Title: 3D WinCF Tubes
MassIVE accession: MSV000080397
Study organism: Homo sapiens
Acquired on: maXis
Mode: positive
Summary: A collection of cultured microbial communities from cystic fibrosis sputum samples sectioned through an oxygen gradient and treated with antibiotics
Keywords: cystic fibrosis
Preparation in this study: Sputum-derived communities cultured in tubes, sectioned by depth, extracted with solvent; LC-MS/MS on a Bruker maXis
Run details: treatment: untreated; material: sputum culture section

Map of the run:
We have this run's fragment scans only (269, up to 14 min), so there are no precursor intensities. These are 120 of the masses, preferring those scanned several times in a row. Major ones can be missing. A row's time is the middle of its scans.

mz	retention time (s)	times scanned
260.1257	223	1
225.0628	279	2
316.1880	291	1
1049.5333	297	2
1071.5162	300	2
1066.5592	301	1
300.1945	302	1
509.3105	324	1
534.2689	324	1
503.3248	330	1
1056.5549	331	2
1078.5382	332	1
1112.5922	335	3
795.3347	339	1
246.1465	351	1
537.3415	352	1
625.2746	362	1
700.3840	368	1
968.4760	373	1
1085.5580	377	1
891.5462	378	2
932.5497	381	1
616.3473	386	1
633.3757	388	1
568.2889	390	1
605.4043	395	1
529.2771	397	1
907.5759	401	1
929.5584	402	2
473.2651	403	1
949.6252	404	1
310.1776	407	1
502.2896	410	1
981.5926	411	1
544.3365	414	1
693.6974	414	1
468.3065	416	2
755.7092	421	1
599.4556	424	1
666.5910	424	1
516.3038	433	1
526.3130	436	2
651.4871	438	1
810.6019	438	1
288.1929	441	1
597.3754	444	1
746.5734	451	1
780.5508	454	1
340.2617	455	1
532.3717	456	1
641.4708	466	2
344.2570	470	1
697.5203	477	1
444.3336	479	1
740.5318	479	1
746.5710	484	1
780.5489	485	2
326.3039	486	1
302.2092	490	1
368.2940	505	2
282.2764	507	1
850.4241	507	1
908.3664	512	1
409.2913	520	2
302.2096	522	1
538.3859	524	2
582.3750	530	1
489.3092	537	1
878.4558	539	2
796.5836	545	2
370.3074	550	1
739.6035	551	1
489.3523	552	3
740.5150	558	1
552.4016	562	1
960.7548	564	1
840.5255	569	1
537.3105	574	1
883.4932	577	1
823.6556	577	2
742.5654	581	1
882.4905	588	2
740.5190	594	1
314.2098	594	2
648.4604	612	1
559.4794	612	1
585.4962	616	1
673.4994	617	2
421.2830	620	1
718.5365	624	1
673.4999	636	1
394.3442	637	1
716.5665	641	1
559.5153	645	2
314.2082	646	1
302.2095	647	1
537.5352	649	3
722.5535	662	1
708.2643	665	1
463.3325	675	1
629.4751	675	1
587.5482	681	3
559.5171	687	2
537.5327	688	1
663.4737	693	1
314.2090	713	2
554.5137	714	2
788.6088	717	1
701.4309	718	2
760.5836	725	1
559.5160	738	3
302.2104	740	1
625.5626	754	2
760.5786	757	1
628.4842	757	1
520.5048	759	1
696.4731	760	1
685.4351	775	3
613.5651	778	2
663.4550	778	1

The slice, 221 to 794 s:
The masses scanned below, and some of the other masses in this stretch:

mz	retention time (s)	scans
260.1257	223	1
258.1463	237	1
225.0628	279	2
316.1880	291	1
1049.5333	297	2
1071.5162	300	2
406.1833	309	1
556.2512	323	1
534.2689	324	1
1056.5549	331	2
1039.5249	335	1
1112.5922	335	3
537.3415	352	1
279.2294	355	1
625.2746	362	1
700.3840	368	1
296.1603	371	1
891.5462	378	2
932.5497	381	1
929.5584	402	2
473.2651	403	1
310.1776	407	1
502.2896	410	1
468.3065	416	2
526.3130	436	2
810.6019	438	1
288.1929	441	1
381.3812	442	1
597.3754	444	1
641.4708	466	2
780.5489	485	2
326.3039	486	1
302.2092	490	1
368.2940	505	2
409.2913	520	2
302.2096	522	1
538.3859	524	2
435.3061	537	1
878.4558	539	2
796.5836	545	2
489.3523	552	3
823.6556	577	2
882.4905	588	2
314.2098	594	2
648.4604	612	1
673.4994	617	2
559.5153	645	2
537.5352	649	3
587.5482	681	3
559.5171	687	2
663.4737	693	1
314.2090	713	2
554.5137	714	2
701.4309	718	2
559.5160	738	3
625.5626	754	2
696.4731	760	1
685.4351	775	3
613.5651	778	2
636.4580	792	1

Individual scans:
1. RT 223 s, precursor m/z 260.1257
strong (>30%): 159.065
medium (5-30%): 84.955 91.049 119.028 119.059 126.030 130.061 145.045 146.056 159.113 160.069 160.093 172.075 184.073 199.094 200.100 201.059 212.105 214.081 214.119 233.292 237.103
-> Losses from the precursor: CH2O2 to 214.119. Tentative formulas, best first: C10H18N3O5+ 0.16. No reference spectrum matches.

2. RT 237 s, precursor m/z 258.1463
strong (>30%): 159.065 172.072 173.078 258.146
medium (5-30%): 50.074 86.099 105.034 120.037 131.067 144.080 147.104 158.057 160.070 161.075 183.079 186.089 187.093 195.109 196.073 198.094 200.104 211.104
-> The ion is C16H20NO2+. This scan alone may not settle the call. Much of the strong signal is not assigned to this ion.

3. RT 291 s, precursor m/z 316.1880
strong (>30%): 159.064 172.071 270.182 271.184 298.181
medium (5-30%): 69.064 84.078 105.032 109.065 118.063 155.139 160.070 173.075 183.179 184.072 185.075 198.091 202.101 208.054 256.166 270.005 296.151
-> Losses from the precursor: CH2O2 to 270.182, C2H4O2 to 256.166. Low-mass fragments fit 109.065 C7H9O+. Tentative formulas, best first: C14H26N3O5+ 0.12. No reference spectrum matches.

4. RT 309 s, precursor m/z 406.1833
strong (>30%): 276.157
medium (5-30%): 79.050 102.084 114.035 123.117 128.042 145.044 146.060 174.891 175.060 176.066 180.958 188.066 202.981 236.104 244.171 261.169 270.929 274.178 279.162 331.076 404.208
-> Low-mass fragments fit 123.117 C9H15+. No confident formula. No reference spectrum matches.

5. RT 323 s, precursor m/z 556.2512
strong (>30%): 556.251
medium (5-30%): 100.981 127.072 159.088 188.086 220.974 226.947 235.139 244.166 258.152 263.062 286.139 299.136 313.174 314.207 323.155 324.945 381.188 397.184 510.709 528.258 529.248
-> C29H35N5NaO5+; most likely C29H35N5O5 as [M+Na]+. No structure assigned. Class: Carboxylic acids and derivatives. Another ion of the same compound would help confirm this.
Annotated peaks:
556.251: precursor
528.258: C28H35N5NaO4+ (loss of CO)
258.152: C8H21N5NaO3+
127.072: C5H12NaO2+

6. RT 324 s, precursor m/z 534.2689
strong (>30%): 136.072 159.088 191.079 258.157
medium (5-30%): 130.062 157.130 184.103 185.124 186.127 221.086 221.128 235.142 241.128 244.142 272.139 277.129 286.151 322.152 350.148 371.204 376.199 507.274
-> Appears at about the same time as scan 5, and the two masses fit one molecule, C29H35N5O5, as [M+Na]+ there and [M+H]+ here. That would make the ion C29H36N5O5+.
Annotated peaks:
371.204: C20H27N4O3+
286.151: C11H20N5O4+
277.129: C13H17N4O3+
272.139: C15H18N3O2+
244.142: C14H18N3O+
241.128: C10H17N4O3+
221.128: C12H17N2O2+
221.086: C6H13N4O5+
186.127: C13H16N+
159.088: C5H11N4O2+
136.072: C3H10N3O3+

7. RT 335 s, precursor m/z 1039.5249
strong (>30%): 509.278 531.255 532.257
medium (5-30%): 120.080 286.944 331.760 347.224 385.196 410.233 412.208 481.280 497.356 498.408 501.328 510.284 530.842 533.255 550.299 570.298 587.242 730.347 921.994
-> Low-mass fragments fit 120.080 C8H10N+. No confident formula. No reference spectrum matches.

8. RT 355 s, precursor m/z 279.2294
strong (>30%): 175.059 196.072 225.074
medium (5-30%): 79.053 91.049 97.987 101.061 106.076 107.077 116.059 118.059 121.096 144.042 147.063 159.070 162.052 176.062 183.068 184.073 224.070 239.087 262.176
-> Low-mass fragments fit 101.061 C5H9O2+. No confident formula. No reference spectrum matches.

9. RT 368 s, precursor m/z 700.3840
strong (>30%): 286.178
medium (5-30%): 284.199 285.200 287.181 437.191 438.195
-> No confident formula. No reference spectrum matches.

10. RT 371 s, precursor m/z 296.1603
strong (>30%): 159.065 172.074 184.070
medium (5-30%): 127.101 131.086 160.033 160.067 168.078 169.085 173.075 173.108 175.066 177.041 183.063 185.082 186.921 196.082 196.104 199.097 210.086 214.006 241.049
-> Low-mass fragments fit 131.086 C10H11+. Tentative formulas, best first: C14H22N3O4+ 0.25. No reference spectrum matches.

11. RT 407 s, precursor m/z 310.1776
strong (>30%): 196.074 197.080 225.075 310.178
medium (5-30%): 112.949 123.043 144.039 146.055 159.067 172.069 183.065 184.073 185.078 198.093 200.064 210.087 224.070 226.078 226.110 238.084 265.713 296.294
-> Tentative formulas, best first: C13H29NO5P+ 0.12. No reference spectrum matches.

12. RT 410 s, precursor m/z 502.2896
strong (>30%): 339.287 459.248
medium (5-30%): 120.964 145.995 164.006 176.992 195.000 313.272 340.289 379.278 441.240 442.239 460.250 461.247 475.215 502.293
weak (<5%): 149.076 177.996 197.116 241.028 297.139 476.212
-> C23H46NO7P, [M+Na]+: LPE 18:1 or an isomer (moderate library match).
Annotated peaks:
502.293: precursor
459.248: C21H41NaO7P+ (loss of C2H5N)
379.278: C21H40NaO4+
176.992: C3H7NaO5P+
164.006: C2H8NNaO4P+

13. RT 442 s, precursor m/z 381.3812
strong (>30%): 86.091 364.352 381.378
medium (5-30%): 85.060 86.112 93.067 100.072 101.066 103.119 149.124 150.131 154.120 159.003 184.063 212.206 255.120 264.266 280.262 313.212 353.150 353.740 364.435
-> Losses from the precursor: NH3 to 364.352. No confident formula. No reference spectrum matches.

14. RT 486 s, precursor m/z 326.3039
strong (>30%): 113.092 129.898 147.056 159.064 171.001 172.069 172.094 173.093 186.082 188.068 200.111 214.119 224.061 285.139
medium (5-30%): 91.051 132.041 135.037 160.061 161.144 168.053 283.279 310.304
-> Tentative composition C20H40NO2+. Much of the strong signal is not assigned to this ion.

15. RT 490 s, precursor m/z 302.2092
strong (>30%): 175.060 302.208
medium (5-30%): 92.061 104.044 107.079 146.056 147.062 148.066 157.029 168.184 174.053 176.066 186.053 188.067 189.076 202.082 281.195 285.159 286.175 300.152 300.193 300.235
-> Tentative composition C19H28NO2+. Much of the strong signal is not assigned to this ion.

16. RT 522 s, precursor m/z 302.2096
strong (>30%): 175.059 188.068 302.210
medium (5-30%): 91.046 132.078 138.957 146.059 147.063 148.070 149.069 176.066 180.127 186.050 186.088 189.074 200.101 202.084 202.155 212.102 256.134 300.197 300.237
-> Tentative composition C19H28NO2+. Much of the strong signal is not assigned to this ion.

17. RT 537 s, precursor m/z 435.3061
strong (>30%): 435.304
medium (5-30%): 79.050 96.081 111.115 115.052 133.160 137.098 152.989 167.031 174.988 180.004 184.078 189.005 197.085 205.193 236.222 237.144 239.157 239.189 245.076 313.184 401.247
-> Low-mass fragments fit 111.115 C8H15+, 96.081 C6H10N+. No confident formula. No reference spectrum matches.

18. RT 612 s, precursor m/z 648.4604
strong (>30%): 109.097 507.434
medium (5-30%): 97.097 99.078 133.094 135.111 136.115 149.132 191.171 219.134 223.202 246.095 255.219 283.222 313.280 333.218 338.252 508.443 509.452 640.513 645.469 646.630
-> Fragments are those of a phosphatidylethanolamine. Mass fits PE 29:1, C34H66NO8P, as [M+H]+.
Annotated peaks:
509.452: C32H61O4+
508.443: C28H63NO4P+
149.132: C11H17+

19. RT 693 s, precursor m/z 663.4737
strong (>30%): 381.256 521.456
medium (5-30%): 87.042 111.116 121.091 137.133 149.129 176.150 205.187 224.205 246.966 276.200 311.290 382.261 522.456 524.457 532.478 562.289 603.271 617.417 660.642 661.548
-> Losses from the precursor: C2H8NO4P to 522.456. Low-mass fragments fit 137.133 C10H17+, 111.116 C8H15+. No confident formula. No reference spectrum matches.

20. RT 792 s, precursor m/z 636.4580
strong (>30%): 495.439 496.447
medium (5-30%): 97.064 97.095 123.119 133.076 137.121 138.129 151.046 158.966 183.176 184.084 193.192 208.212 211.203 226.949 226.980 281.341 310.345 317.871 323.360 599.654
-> [M+H]+ of PE 28:0, C33H66NO8P (rule-based lipid annotation). Only the total of carbons and double bonds is known.
Annotated peaks:
495.439: C31H59O4+
310.345: C21H44N+
97.064: C6H9O+

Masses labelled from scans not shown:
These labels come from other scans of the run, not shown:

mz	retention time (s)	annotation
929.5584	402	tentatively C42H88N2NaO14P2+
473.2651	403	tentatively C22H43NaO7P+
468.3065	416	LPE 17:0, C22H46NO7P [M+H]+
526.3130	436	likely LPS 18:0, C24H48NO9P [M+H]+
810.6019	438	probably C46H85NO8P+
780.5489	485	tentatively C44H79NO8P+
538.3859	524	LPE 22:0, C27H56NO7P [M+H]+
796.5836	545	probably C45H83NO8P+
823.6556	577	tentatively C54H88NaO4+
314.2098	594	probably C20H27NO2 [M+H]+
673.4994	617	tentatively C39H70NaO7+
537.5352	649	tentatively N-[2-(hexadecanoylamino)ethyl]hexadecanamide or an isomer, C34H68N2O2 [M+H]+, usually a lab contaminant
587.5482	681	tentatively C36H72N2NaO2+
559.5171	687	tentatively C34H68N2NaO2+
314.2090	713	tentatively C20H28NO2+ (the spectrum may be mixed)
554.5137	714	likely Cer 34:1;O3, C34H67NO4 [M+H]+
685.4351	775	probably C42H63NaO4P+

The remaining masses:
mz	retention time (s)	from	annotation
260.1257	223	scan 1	unassigned
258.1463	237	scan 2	probably C16H20NO2+ (the spectrum may be mixed)
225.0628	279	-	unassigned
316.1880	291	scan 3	unassigned
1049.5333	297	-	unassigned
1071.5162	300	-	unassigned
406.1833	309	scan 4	unassigned
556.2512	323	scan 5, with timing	probably [M+Na]+ of the molecule that gives 534.2689 (C29H35N5O5)
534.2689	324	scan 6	probably C29H35N5O5 [M+H]+
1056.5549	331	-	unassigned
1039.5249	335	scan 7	unassigned
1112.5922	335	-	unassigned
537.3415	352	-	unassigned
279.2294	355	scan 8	unassigned
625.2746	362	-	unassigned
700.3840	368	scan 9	unassigned
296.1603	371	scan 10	unassigned
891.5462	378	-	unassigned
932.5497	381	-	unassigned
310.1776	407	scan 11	unassigned
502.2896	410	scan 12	tentatively LPE 18:1 or an isomer, C23H46NO7P [M+Na]+
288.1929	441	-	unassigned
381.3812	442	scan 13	unassigned
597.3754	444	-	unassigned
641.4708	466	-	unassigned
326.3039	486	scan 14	tentatively C20H40NO2+ (the spectrum may be mixed)
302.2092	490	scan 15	tentatively C19H28NO2+ (the spectrum may be mixed)
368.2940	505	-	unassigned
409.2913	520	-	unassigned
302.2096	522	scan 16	tentatively C19H28NO2+ (the spectrum may be mixed)
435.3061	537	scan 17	unassigned
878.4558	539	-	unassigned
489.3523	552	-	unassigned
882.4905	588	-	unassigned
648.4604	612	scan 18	PE 29:1, C34H66NO8P [M+H]+
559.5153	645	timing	probably [M+Na]+ of the molecule that gives 537.5352 (tentatively N-[2-(hexadecanoylamino)ethyl]hexadecanamide or an isomer), usually a lab contaminant
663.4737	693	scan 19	unassigned
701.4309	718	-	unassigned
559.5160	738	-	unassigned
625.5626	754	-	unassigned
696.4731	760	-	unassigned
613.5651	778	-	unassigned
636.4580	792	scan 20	PE 28:0, C33H66NO8P [M+H]+

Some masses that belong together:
- At 324 s, 2 masses probably come from one molecule, C29H35N5O5: 534.2689 [M+H]+ and 556.2512 [M+Na]+.
- At 649 s, 2 masses probably come from one molecule, tentatively N-[2-(hexadecanoylamino)ethyl]hexadecanamide or an isomer (C34H68N2O2), usually a lab contaminant: 537.5352 [M+H]+ and 559.5153 [M+Na]+.